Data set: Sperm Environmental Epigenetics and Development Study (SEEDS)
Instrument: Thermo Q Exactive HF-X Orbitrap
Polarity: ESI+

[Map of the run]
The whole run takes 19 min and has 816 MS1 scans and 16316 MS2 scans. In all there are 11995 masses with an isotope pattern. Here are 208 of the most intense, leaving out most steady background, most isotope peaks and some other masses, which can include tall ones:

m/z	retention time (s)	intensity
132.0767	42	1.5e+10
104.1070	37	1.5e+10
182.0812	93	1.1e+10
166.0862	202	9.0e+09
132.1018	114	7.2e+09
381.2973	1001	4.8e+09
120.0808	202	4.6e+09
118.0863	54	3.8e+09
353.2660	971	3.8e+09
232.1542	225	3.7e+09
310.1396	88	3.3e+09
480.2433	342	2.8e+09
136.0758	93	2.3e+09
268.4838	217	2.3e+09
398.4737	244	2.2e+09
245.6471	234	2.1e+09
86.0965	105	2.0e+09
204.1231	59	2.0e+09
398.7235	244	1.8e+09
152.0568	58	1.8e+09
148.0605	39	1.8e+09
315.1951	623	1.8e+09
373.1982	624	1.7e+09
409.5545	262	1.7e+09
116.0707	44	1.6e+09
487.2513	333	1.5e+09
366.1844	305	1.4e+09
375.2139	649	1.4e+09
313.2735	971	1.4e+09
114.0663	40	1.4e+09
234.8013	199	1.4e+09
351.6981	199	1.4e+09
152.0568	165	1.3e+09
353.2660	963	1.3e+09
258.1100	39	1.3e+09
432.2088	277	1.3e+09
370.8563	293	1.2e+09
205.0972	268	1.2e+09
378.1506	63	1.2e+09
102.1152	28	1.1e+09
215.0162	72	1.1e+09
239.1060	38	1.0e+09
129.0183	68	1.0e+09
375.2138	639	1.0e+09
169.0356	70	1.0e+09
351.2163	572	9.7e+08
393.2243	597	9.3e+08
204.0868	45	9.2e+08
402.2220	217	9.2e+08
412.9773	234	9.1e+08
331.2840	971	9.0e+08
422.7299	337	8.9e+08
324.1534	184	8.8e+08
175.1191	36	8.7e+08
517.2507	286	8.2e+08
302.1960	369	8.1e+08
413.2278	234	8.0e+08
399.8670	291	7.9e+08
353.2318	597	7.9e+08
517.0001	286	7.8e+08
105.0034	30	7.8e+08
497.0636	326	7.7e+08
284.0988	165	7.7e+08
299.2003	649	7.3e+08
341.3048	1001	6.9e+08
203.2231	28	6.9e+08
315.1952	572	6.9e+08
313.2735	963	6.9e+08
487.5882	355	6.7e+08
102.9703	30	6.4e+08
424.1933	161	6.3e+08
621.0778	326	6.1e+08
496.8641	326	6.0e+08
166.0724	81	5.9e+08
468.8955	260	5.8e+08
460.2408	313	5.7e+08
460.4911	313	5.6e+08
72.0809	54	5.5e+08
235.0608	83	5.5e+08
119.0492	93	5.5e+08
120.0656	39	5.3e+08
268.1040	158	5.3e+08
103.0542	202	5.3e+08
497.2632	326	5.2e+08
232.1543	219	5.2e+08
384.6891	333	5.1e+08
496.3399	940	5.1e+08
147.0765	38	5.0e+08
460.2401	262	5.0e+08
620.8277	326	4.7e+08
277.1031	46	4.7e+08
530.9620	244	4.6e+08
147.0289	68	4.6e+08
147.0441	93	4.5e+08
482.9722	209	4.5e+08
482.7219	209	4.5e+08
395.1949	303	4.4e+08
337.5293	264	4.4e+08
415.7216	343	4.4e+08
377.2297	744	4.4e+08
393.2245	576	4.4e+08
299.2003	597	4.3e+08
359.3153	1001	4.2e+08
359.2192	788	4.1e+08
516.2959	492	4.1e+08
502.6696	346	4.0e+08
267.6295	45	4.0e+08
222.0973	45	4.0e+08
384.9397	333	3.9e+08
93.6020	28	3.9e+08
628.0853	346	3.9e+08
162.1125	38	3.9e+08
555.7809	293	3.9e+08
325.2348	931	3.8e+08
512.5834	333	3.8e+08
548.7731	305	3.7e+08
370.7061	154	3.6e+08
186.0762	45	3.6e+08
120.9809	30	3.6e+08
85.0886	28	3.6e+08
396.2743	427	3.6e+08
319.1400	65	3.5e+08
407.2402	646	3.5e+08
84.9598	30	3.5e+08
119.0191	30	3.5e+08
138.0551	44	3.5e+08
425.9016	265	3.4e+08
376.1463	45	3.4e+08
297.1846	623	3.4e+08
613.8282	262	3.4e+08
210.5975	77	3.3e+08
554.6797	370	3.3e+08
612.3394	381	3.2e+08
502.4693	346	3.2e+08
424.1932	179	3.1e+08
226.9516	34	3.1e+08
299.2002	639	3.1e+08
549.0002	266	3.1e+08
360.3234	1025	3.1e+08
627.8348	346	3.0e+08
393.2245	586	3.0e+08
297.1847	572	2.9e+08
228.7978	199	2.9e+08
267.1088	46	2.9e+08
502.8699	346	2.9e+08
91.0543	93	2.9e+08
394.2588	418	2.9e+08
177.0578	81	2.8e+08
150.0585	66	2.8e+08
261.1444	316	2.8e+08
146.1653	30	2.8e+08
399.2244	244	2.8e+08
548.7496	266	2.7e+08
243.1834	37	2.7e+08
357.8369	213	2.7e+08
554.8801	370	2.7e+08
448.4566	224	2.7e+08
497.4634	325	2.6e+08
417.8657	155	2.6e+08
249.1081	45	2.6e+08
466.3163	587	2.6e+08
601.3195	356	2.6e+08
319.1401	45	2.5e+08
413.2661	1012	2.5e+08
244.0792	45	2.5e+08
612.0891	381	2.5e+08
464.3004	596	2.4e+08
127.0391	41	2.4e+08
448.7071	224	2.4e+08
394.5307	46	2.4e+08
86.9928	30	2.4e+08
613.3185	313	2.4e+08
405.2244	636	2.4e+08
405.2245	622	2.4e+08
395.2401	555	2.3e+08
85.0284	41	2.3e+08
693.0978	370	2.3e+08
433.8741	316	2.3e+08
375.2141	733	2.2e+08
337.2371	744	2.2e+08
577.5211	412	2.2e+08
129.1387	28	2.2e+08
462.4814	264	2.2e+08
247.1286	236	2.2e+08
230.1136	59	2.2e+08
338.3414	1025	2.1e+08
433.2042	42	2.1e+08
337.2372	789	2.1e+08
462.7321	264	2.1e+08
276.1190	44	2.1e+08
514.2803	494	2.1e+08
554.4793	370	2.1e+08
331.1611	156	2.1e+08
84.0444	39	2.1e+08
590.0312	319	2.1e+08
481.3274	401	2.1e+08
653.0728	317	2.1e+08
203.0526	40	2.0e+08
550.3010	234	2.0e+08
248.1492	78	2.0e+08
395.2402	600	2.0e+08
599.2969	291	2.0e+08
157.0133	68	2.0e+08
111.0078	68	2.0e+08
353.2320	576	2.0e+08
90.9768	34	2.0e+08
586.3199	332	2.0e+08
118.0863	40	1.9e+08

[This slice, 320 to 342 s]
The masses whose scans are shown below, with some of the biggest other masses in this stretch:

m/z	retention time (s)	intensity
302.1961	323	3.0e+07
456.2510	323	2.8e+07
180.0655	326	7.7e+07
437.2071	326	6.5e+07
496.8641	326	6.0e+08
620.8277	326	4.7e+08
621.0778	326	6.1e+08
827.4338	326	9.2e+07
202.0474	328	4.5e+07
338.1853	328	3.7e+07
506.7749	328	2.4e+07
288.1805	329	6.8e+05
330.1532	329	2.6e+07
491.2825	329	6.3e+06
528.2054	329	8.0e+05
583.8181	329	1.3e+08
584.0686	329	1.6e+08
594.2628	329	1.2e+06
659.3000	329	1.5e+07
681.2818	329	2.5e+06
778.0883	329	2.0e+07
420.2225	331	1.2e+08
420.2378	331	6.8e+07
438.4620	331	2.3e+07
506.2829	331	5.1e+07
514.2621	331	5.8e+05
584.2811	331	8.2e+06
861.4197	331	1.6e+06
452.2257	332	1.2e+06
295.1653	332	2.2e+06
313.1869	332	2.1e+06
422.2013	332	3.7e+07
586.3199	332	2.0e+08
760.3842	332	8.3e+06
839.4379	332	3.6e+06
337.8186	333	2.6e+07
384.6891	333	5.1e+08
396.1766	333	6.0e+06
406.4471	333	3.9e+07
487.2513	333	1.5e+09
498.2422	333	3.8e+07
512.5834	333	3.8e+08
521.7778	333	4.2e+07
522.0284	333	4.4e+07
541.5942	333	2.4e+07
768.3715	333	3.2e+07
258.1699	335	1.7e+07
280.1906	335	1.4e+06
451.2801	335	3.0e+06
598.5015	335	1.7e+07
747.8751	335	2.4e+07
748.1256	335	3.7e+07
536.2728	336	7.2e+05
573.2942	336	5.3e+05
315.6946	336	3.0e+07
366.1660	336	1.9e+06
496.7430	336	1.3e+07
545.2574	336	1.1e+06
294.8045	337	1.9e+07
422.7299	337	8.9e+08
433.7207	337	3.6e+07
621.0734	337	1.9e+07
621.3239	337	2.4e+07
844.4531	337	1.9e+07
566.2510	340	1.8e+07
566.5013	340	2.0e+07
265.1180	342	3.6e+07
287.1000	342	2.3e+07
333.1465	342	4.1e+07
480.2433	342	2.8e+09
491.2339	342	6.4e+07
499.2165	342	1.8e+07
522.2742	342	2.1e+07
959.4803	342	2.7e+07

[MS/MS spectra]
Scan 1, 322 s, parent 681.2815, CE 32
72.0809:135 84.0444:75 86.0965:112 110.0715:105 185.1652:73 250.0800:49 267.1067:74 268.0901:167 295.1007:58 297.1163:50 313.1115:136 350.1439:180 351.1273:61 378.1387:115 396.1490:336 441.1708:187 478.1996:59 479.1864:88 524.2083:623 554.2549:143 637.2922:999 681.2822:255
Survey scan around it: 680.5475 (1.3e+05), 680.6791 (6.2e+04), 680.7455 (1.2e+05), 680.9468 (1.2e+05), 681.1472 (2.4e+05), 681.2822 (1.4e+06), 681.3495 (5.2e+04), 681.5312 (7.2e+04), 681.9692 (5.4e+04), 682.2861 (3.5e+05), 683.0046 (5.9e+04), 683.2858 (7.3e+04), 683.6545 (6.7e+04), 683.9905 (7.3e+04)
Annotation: Neutral losses: CO2 to 637.2922. Fragments with one fitting formula: 110.0715 C5H8N3+, 86.0965 C5H12N+, 84.0444 C4H6NO+, 72.0809 C4H10N+.

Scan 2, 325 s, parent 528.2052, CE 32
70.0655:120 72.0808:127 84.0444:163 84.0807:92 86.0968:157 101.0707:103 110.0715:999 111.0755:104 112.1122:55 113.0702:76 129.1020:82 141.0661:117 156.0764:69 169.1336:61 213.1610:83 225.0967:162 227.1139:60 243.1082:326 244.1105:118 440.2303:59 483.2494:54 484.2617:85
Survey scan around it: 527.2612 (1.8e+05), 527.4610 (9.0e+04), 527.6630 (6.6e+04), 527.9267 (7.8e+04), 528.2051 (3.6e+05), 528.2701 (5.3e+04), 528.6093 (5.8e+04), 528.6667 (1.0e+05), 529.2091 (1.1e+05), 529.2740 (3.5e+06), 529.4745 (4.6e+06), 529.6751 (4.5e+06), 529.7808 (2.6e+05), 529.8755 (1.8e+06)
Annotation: Best ion formula, uncertain: C20H30N7O10+. This spectrum alone may not be enough to confirm it. The spectrum may be mixed.
Annotated peaks:
  227.1139 C9H15N4O3+
  225.0967 C8H17O7+
  169.1336 C9H17N2O+
  156.0764 C6H10N3O2+
  141.0661 C6H9N2O2+
  129.1020 C6H13N2O+
  113.0702 C5H9N2O+
  112.1122 C7H14N+
  110.0715 C5H8N3+
  101.0707 C4H9N2O+
  86.0968 C5H12N+
  84.0807 C5H10N+
  84.0444 C4H6NO+
  72.0808 C4H10N+
  70.0655 C4H8N+
Ranked candidates for C20H29N7O10 [M+H]+:
  10% NC(=O)CCC(NC(=O)C(N)CC(=O)O)C(=O)NC(CCC(=O)O)C(=O)NC(Cc1cnc[nH]1)C(=O)O (in silico)
  90% something else

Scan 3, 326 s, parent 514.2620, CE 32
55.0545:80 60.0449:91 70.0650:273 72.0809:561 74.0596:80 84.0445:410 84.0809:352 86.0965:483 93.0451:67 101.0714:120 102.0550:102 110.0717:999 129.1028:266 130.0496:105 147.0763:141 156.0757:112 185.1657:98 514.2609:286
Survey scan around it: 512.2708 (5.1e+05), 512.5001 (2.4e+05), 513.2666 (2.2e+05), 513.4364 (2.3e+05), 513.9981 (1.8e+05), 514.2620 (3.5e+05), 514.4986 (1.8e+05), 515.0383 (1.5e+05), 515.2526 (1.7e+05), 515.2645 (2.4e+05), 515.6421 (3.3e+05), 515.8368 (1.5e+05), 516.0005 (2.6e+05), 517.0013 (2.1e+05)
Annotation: Fragments with one fitting formula: 147.0763 C5H11N2O3+, 130.0496 C5H8NO3+, 129.1028 C6H13N2O+, 110.0717 C5H8N3+, 102.0550 C4H8NO2+, 101.0714 C4H9N2O+, 93.0451 C5H5N2+, 86.0965 C5H12N+, 84.0809 C5H10N+, 84.0445 C4H6NO+, 74.0596 C3H8NO+, 72.0809 C4H10N+, 70.0650 C4H8N+, 60.0449 C2H6NO+, 55.0545 C4H7+. The spectrum may be mixed.

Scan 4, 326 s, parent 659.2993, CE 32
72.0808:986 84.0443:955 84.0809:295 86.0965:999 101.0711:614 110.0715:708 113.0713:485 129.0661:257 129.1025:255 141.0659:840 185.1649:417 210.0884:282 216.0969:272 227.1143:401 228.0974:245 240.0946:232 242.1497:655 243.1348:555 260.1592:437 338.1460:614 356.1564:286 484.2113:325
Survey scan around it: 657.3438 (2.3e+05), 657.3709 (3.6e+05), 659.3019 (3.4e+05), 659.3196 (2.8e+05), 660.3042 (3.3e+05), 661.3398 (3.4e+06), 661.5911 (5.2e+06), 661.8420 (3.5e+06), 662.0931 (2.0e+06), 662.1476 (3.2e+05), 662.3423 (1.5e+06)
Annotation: Fragments with one fitting formula: 141.0659 C6H9N2O2+, 129.1025 C6H13N2O+, 129.0661 C5H9N2O2+, 113.0713 C5H9N2O+, 110.0715 C5H8N3+, 101.0711 C4H9N2O+, 86.0965 C5H12N+, 84.0809 C5H10N+, 84.0443 C4H6NO+, 72.0808 C4H10N+.

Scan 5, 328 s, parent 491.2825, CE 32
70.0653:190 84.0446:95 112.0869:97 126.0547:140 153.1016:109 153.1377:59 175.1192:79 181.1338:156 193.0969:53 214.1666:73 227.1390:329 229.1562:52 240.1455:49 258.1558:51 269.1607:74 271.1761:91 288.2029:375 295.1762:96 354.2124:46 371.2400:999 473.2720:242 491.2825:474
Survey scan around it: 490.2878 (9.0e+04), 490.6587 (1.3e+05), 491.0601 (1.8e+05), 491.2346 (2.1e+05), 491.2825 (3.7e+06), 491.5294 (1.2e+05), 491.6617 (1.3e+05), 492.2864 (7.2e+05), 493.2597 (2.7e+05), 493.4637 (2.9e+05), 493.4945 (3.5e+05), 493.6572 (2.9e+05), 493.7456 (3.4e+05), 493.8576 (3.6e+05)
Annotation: Likely formula C20H38N6O8 ([M+H]+, ion C20H39N6O8+).
Annotated peaks:
  491.2825 C20H39N6O8+ (precursor)
  473.2720 C20H37N6O7+ (H2O lost)
  354.2124 C15H32NO8+ (C5H7N5 lost)
  288.2029 C12H26N5O3+
  271.1761 C12H23N4O3+
  258.1558 C10H20N5O3+
  240.1455 C10H18N5O2+
  227.1390 C11H19N2O3+
  214.1666 C9H20N5O+
  193.0969 C10H13N2O2+
  181.1338 C10H17N2O+
  175.1192 C6H15N4O2+
  153.1016 C8H13N2O+
  126.0547 C6H8NO2+
  112.0869 C5H10N3+
  84.0446 C4H6NO+
  70.0653 C4H8N+

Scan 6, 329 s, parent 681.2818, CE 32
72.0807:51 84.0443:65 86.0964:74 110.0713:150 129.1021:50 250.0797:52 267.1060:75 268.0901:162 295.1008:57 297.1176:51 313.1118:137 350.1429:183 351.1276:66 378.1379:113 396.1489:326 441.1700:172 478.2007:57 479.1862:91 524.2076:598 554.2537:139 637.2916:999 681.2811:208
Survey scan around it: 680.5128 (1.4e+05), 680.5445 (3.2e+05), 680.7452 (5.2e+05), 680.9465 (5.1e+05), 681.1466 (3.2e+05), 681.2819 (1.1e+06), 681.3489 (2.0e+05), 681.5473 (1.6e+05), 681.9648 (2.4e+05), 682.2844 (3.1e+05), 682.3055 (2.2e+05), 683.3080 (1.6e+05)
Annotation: Neutral losses: CO2 to 637.2916. Fragments with one fitting formula: 129.1021 C6H13N2O+, 110.0713 C5H8N3+, 86.0964 C5H12N+, 84.0443 C4H6NO+, 72.0807 C4H10N+. The spectrum may be mixed.

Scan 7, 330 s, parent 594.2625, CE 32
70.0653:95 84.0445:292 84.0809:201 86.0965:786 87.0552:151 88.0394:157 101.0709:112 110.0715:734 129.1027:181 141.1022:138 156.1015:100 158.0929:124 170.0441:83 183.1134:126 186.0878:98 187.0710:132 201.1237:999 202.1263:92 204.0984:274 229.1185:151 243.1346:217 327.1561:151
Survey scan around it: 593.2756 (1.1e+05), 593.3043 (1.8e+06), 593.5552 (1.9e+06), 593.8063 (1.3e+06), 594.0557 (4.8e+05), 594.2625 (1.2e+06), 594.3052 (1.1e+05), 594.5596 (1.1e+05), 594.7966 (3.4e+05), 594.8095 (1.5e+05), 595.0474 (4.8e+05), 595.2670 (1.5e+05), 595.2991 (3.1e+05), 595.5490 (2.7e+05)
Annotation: Fragments with one fitting formula: 158.0929 C6H12N3O2+, 141.1022 C7H13N2O+, 129.1027 C6H13N2O+, 110.0715 C5H8N3+, 101.0709 C4H9N2O+, 88.0394 C3H6NO2+, 87.0552 C3H7N2O+, 86.0965 C5H12N+, 84.0809 C5H10N+, 84.0445 C4H6NO+, 70.0653 C4H8N+. Tentative formulas, best first: C23H40N5O13+ 0.08. The spectrum may be mixed.

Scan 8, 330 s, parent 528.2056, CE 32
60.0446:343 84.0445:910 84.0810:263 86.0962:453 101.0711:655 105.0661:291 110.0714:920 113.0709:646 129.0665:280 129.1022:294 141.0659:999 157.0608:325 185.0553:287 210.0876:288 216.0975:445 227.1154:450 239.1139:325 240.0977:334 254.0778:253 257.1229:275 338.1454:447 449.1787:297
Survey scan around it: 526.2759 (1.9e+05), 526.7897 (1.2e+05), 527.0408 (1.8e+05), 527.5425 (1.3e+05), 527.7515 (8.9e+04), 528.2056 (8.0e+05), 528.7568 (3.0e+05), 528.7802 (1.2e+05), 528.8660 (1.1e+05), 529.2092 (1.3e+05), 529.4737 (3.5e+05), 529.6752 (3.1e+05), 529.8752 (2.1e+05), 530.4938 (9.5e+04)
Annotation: Fragments with one fitting formula: 157.0608 C6H9N2O3+, 141.0659 C6H9N2O2+, 129.1022 C6H13N2O+, 129.0665 C5H9N2O2+, 113.0709 C5H9N2O+, 110.0714 C5H8N3+, 105.0661 C3H9N2O2+, 101.0711 C4H9N2O+, 86.0962 C5H12N+, 84.0810 C5H10N+, 84.0445 C4H6NO+, 60.0446 C2H6NO+.

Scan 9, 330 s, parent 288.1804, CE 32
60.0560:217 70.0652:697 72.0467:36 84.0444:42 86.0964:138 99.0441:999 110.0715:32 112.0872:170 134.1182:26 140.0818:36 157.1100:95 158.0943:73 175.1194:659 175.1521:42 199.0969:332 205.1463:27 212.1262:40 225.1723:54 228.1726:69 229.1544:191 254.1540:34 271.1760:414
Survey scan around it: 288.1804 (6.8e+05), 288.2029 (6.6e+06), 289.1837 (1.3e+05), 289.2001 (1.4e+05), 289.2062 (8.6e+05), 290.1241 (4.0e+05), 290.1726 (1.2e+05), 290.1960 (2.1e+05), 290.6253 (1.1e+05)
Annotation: Best ion formula, uncertain: C14H26NO5+. A better scan would help confirm this. The spectrum may be mixed.
Annotated peaks:
  199.0969 C10H15O4+ (C4H11NO lost)
  99.0441 C5H7O2+ (C9H19NO3 lost)
  86.0964 C5H12N+
  84.0444 C4H6NO+
  70.0652 C4H8N+

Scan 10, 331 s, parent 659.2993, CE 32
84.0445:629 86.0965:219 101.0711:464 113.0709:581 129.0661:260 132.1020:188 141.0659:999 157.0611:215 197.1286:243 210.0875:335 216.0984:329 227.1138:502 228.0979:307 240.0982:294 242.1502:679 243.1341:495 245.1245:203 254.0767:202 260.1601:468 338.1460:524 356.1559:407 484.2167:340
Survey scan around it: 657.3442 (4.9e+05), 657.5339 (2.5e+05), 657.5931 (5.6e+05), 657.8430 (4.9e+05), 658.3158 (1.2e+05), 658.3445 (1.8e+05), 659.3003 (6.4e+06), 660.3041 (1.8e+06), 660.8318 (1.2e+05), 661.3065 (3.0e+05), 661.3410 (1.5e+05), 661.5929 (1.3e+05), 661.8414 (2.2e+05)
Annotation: Fragments with one fitting formula: 157.0611 C6H9N2O3+, 141.0659 C6H9N2O2+, 132.1020 C6H14NO2+, 129.0661 C5H9N2O2+, 113.0709 C5H9N2O+, 101.0711 C4H9N2O+, 86.0965 C5H12N+, 84.0445 C4H6NO+. Tentative formulas, best first: C25H47N4O16+ 0.11.

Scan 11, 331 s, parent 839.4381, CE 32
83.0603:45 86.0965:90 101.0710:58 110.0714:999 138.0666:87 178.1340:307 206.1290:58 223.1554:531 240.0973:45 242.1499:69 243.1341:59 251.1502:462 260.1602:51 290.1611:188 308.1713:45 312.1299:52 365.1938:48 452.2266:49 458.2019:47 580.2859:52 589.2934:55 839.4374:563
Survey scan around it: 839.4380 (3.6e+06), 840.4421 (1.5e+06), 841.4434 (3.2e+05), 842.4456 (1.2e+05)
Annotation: Likely formula C35H58N12O12 ([M+H]+, ion C35H59N12O12+). Likely class: Polypeptides.
Annotated peaks:
  839.4374 C35H59N12O12+ (precursor)
  458.2019 C21H32NO10+
  260.1602 C11H22N3O4+
  251.1502 C12H19N4O2+
  243.1341 C11H19N2O4+
  242.1499 C11H20N3O3+
  240.0973 C10H14N3O4+
  223.1554 C11H19N4O+
  206.1290 C11H16N3O+
  178.1340 C10H16N3+
  138.0666 C6H8N3O+
  110.0714 C5H8N3+
  101.0710 C4H9N2O+
  86.0965 C5H12N+
  83.0603 C4H7N2+

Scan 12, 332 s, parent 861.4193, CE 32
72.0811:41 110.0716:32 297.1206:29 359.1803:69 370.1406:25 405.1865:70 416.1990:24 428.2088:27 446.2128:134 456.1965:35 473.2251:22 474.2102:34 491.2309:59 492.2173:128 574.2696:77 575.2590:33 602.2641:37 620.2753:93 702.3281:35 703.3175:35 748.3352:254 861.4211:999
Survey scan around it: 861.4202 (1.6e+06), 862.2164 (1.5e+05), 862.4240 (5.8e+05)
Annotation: Appears at about the same time as scan 11, and together they fit one molecule, C35H58N12O12, as [M+H]+ there and [M+Na]+ here. That would make the ion C35H58N12NaO12+.
Annotated peaks:
  861.4211 C35H58N12NaO12+ (precursor)
  702.3281 C28H45N11NaO9+ (C7H13NO3 lost)
  110.0716 C5H8N3+
  72.0811 C4H10N+

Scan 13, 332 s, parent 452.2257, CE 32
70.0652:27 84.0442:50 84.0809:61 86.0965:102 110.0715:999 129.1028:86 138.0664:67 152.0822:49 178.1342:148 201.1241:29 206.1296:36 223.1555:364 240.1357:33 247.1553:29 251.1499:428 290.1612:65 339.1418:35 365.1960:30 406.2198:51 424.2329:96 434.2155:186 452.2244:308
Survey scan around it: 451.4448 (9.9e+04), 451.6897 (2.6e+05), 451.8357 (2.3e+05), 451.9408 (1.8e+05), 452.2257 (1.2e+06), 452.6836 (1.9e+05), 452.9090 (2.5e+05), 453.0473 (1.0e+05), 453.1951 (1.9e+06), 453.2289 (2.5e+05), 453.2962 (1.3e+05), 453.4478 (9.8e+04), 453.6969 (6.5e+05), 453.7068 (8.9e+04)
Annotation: Best ion formula, uncertain: C19H30N7O6+. The spectrum may be mixed.
Annotated peaks:
  452.2244 C19H30N7O6+ (precursor)
  434.2155 C19H28N7O5+ (H2O lost)
  406.2198 C18H28N7O4+ (CH2O2 lost)
  223.1555 C11H19N4O+
  178.1342 C10H16N3+
  152.0822 C7H10N3O+
  138.0664 C6H8N3O+
  129.1028 C6H13N2O+
  110.0715 C5H8N3+
  86.0965 C5H12N+
  84.0809 C5H10N+
  84.0442 C4H6NO+

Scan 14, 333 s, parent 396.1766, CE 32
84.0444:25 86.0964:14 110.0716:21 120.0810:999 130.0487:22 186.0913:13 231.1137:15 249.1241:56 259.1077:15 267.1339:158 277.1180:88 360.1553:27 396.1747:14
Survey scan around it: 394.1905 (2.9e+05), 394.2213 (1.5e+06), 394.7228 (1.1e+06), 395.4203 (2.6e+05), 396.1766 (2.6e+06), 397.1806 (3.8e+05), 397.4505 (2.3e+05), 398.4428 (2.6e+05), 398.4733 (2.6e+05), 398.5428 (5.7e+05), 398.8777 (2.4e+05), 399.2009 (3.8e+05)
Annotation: Tentatively Phe-Glu-Thr, CC(O)C(NC(=O)C(CCC(=O)O)NC(=O)C(N)Cc1ccccc1)C(=O)O or a related isomer (C18H25N3O7, [M+H]+).
Annotated peaks:
  396.1747 C18H26N3O7+ (precursor)
  277.1180 C14H17N2O4+ (C4H9NO3 lost)
  267.1339 C13H19N2O4+ (C5H7NO3 lost)
  249.1241 C13H17N2O3+ (C5H9NO4 lost)
  120.0810 C8H10N+

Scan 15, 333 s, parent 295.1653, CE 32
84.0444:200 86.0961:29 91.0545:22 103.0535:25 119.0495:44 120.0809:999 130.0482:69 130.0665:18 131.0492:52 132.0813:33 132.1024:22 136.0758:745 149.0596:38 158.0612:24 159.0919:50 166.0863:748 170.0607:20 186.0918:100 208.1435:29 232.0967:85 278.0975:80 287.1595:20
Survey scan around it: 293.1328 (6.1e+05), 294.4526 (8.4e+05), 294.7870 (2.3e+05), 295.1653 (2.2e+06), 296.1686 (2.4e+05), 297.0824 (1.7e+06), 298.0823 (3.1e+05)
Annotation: Likely formula C15H22N2O4 ([M+H]+, ion C15H23N2O4+).
Annotated peaks:
  232.0967 C13H14NO3+
  186.0918 C12H12NO+
  166.0863 C9H12NO2+ (C6H11NO2 lost)
  159.0919 C10H11N2+ (C5H12O4 lost)
  136.0758 C8H10NO+ (C7H13NO3 lost)
  131.0492 C9H7O+ (C6H16N2O3 lost)
  120.0809 C8H10N+ (C7H13NO4 lost)
  119.0495 C8H7O+ (C7H16N2O3 lost)
  84.0444 C4H6NO+
Ranked candidates for C15H22N2O4 [M+H]+:
  14% H-Tyr-Ile-OH, CCC(C)C(NC(=O)C(N)Cc1ccc(O)cc1)C(=O)O
  13% H-Tyr-Leu-OH, CC(C)CC(NC(=O)C(N)Cc1ccc(O)cc1)C(=O)O
  73% something else

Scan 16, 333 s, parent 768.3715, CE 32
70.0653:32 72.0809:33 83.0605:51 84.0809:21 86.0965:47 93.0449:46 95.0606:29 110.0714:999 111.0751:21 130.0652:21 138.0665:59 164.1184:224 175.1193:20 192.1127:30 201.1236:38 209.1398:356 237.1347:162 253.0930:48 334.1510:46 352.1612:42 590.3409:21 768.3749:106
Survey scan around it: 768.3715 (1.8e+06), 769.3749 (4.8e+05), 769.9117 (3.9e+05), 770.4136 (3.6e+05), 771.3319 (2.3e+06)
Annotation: Fragments with one fitting formula: 164.1184 C9H14N3+, 138.0665 C6H8N3O+, 110.0714 C5H8N3+, 83.0605 C4H7N2+.

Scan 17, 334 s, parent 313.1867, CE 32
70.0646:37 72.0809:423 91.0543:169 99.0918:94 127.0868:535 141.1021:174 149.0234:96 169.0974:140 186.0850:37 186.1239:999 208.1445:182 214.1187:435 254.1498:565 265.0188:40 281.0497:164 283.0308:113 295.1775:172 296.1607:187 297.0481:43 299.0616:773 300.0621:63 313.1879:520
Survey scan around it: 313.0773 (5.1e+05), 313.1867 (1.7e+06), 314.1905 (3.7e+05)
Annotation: Neutral losses: NH3 to 296.1607, H2O to 295.1775. Fragments with one fitting formula: 169.0974 C8H13N2O2+, 141.1021 C7H13N2O+, 127.0868 C6H11N2O+, 99.0918 C5H11N2+, 91.0543 C7H7+, 72.0809 C4H10N+.

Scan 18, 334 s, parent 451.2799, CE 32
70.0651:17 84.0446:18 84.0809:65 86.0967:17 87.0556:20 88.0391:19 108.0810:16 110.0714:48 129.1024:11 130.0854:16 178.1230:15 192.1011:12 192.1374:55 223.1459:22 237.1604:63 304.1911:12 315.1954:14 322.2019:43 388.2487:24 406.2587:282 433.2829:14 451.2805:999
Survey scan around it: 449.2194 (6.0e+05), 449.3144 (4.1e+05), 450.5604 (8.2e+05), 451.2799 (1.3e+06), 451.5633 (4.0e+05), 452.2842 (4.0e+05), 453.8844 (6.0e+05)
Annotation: Neutral losses: CH3NO to 406.2587. Fragments with one fitting formula: 110.0714 C5H8N3+, 108.0810 C7H10N+, 88.0391 C3H6NO2+, 87.0556 C3H7N2O+, 86.0967 C5H12N+, 84.0809 C5H10N+, 84.0446 C4H6NO+, 70.0651 C4H8N+.

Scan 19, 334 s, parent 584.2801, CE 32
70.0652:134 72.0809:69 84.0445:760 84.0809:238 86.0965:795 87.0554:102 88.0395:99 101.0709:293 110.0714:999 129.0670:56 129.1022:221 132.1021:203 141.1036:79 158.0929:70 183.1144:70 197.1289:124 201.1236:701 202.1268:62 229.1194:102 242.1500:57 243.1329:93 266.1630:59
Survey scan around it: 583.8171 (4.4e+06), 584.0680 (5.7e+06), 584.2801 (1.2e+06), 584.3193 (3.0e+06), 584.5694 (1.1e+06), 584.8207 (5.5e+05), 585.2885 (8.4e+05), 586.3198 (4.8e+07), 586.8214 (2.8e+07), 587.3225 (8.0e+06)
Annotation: Fragments with one fitting formula: 158.0929 C6H12N3O2+, 132.1021 C6H14NO2+, 129.1022 C6H13N2O+, 110.0714 C5H8N3+, 101.0709 C4H9N2O+, 88.0395 C3H6NO2+, 87.0554 C3H7N2O+, 86.0965 C5H12N+, 84.0809 C5H10N+, 84.0445 C4H6NO+, 72.0809 C4H10N+, 70.0652 C4H8N+. The spectrum may be mixed.

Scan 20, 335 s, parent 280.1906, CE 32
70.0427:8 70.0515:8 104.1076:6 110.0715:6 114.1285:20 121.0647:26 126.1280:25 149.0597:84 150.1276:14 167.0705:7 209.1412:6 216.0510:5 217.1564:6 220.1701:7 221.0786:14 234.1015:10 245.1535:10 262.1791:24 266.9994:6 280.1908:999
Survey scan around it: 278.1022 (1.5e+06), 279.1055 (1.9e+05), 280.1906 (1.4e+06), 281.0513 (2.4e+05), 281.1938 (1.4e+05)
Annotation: Best ion formula, uncertain: C16H26NO3+.
Annotated peaks:
  280.1908 C16H26NO3+ (precursor)
  245.1535 C16H21O2+ (H2O + NH3 lost)
  220.1701 C14H22NO+ (C2H4O2 lost)
  167.0705 C9H11O3+ (C7H15N lost)
  150.1276 C10H16N+ (C6H10O3 lost)
  149.0597 C9H9O2+ (C7H17NO lost)
  126.1280 C8H16N+ (C8H10O3 lost)
  121.0647 C8H9O+ (C8H17NO2 lost)
  114.1285 C7H16N+ (C9H10O3 lost)
  104.1076 C5H14NO+ (C11H12O2 lost)

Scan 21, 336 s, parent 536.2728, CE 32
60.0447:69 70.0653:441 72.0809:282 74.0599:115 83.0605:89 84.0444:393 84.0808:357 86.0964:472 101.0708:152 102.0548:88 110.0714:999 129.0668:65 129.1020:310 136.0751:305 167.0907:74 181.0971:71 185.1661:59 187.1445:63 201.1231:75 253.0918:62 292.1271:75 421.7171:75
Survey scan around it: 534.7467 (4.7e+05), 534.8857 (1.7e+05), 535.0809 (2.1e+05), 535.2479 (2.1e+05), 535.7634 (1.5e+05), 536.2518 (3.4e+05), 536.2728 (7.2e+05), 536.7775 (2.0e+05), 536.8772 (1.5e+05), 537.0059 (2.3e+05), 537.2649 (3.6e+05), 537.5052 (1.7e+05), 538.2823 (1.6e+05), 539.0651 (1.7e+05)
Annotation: Fragments with one fitting formula: 129.1020 C6H13N2O+, 110.0714 C5H8N3+, 102.0548 C4H8NO2+, 101.0708 C4H9N2O+, 86.0964 C5H12N+, 84.0808 C5H10N+, 84.0444 C4H6NO+, 83.0605 C4H7N2+, 74.0599 C3H8NO+, 72.0809 C4H10N+, 70.0653 C4H8N+, 60.0447 C2H6NO+. The spectrum may be mixed.

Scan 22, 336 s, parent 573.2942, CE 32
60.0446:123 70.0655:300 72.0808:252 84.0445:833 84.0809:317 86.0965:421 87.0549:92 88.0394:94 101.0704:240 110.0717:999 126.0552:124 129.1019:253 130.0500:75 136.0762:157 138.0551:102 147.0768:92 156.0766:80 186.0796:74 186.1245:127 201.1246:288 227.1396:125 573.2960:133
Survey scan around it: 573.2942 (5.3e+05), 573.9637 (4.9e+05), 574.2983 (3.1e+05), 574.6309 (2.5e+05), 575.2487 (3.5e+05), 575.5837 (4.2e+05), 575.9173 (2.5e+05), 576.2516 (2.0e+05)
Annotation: Fragments with one fitting formula: 156.0766 C6H10N3O2+, 147.0768 C5H11N2O3+, 138.0551 C7H8NO2+, 136.0762 C8H10NO+, 130.0500 C5H8NO3+, 126.0552 C6H8NO2+, 110.0717 C5H8N3+, 88.0394 C3H6NO2+, 87.0549 C3H7N2O+, 86.0965 C5H12N+, 84.0809 C5H10N+, 84.0445 C4H6NO+, 72.0808 C4H10N+, 70.0655 C4H8N+, 60.0446 C2H6NO+.

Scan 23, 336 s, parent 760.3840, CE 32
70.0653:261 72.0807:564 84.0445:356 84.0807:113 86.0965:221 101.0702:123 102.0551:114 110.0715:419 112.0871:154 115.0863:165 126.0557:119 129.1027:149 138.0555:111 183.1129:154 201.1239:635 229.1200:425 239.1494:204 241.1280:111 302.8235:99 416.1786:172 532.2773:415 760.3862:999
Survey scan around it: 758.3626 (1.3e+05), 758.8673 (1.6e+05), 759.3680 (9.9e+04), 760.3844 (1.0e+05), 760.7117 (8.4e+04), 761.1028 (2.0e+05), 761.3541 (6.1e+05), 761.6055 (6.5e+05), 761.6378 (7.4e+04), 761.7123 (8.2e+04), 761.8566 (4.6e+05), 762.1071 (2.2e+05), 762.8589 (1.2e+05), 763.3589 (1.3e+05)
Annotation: Likely formula C31H53N9O13 ([M+H]+, ion C31H54N9O13+). A better scan would help confirm this. The spectrum may be mixed.
Annotated peaks:
  760.3862 C31H54N9O13+ (precursor)
  241.1280 C9H21O7+
  239.1494 C10H23O6+
  229.1200 C11H13N6+
  201.1239 C9H17N2O3+
  183.1129 C9H15N2O2+
  138.0555 C7H8NO2+
  129.1027 C6H13N2O+
  126.0557 C6H8NO2+
  115.0863 C5H11N2O+
  112.0871 C5H10N3+
  110.0715 C5H8N3+
  102.0551 C4H8NO2+
  101.0702 C4H9N2O+
  86.0965 C5H12N+
  84.0807 C5H10N+
  84.0445 C4H6NO+
  72.0807 C4H10N+
  70.0653 C4H8N+

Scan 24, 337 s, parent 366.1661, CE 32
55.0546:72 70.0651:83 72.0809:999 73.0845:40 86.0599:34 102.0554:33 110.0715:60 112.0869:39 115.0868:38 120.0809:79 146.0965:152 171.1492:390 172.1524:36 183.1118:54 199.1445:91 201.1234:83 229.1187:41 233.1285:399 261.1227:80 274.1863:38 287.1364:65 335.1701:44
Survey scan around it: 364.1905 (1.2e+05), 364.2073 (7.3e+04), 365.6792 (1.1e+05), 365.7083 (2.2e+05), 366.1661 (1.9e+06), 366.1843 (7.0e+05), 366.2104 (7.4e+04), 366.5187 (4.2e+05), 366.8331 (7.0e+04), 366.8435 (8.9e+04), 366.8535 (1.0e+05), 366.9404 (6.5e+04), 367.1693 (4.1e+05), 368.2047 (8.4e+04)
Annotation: Likely formula C17H23N3O6 ([M+H]+, ion C17H24N3O6+). A better scan would help confirm this.
Annotated peaks:
  261.1227 C14H17N2O3+ (C3H7NO3 lost)
  233.1285 C13H17N2O2+ (C4H7NO4 lost)
  229.1187 C10H17N2O4+ (C7H7NO2 lost)
  201.1234 C9H17N2O3+ (C8H7NO3 lost)
  199.1445 C10H19N2O2+ (C7H5NO4 lost)
  171.1492 C9H19N2O+ (C8H5NO5 lost)
  146.0965 C10H12N+
  120.0809 C8H10N+
  110.0715 C5H8N3+
  72.0809 C4H10N+
  70.0651 C4H8N+
  55.0546 C4H7+

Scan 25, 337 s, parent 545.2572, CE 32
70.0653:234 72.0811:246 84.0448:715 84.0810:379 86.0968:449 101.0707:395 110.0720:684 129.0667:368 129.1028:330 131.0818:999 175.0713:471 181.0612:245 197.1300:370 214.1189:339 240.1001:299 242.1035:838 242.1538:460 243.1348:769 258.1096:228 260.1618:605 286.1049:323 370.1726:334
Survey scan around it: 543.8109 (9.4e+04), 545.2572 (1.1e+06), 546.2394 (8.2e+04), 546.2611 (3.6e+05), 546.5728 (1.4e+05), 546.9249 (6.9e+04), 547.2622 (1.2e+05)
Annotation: Fragments with one fitting formula: 131.0818 C5H11N2O2+, 129.1028 C6H13N2O+, 101.0707 C4H9N2O+, 86.0968 C5H12N+, 84.0810 C5H10N+, 84.0448 C4H6NO+, 72.0811 C4H10N+, 70.0653 C4H8N+.

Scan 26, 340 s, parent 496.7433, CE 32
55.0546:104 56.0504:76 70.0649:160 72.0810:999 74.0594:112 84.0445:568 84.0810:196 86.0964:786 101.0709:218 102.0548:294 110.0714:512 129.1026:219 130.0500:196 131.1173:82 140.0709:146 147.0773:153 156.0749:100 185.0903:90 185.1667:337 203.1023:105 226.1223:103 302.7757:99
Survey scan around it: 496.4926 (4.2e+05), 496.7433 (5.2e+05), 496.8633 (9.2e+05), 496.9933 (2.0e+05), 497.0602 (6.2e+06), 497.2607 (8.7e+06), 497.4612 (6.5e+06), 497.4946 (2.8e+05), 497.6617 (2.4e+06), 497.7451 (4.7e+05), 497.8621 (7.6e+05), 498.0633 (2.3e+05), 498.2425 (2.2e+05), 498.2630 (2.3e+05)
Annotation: Fragments with one fitting formula: 140.0709 C7H10NO2+, 130.0500 C5H8NO3+, 129.1026 C6H13N2O+, 110.0714 C5H8N3+, 102.0548 C4H8NO2+, 101.0709 C4H9N2O+, 86.0964 C5H12N+, 84.0810 C5H10N+, 84.0445 C4H6NO+, 72.0810 C4H10N+, 70.0649 C4H8N+, 55.0546 C4H7+. The spectrum may be mixed.

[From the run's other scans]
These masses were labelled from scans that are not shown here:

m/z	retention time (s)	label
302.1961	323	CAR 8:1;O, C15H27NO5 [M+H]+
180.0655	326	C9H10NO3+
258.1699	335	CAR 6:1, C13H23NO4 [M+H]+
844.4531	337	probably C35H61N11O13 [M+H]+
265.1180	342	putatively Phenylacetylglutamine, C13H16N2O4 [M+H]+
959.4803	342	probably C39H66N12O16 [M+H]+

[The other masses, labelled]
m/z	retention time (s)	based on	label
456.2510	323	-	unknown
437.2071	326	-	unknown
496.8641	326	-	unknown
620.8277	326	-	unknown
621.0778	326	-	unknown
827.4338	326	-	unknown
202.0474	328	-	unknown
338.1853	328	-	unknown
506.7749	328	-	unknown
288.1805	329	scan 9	tentatively C14H26NO5+ (the spectrum may be mixed)
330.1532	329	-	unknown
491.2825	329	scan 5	probably C20H38N6O8 [M+H]+
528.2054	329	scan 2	tentatively C20H30N7O10+ (the spectrum may be mixed)
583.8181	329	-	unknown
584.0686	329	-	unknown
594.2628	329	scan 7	unknown
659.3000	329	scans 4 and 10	unknown
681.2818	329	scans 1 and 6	unknown
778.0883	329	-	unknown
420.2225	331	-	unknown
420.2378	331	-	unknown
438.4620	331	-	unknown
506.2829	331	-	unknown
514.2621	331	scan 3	unknown
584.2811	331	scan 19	unknown
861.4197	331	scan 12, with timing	probably [M+Na]+ of the molecule that gives 839.4379 (C35H58N12O12)
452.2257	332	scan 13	tentatively C19H30N7O6+ (the spectrum may be mixed)
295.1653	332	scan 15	probably C15H22N2O4 [M+H]+
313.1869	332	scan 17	unknown
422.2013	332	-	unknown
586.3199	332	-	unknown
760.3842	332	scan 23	probably C31H53N9O13 [M+H]+ (the spectrum may be mixed)
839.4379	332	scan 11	probably C35H58N12O12 [M+H]+
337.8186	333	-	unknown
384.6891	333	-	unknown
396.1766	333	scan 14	tentatively Phe-Glu-Thr or an isomer, C18H25N3O7 [M+H]+
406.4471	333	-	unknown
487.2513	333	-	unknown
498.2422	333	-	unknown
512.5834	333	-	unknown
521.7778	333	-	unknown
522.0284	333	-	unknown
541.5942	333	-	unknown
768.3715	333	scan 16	unknown
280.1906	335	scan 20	tentatively C16H26NO3+
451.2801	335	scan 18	unknown
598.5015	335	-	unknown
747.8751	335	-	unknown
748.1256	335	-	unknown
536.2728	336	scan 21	unknown
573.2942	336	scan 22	unknown
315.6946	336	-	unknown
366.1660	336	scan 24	probably C17H23N3O6 [M+H]+
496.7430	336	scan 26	unknown
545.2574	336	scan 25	unknown
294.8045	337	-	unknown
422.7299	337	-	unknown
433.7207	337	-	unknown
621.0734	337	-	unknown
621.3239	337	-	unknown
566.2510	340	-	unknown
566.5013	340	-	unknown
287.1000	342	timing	probably [M+Na]+ of the molecule that gives 265.1180 (putatively Phenylacetylglutamine)
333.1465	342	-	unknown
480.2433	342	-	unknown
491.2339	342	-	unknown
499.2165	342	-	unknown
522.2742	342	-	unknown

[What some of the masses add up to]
- At 332 s, 2 masses probably come from one molecule, C35H58N12O12: 839.4379 [M+H]+ and 861.4197 [M+Na]+.
- At 342 s, 2 masses probably come from one molecule, putatively Phenylacetylglutamine (C13H16N2O4): 265.1180 [M+H]+ and 287.1000 [M+Na]+.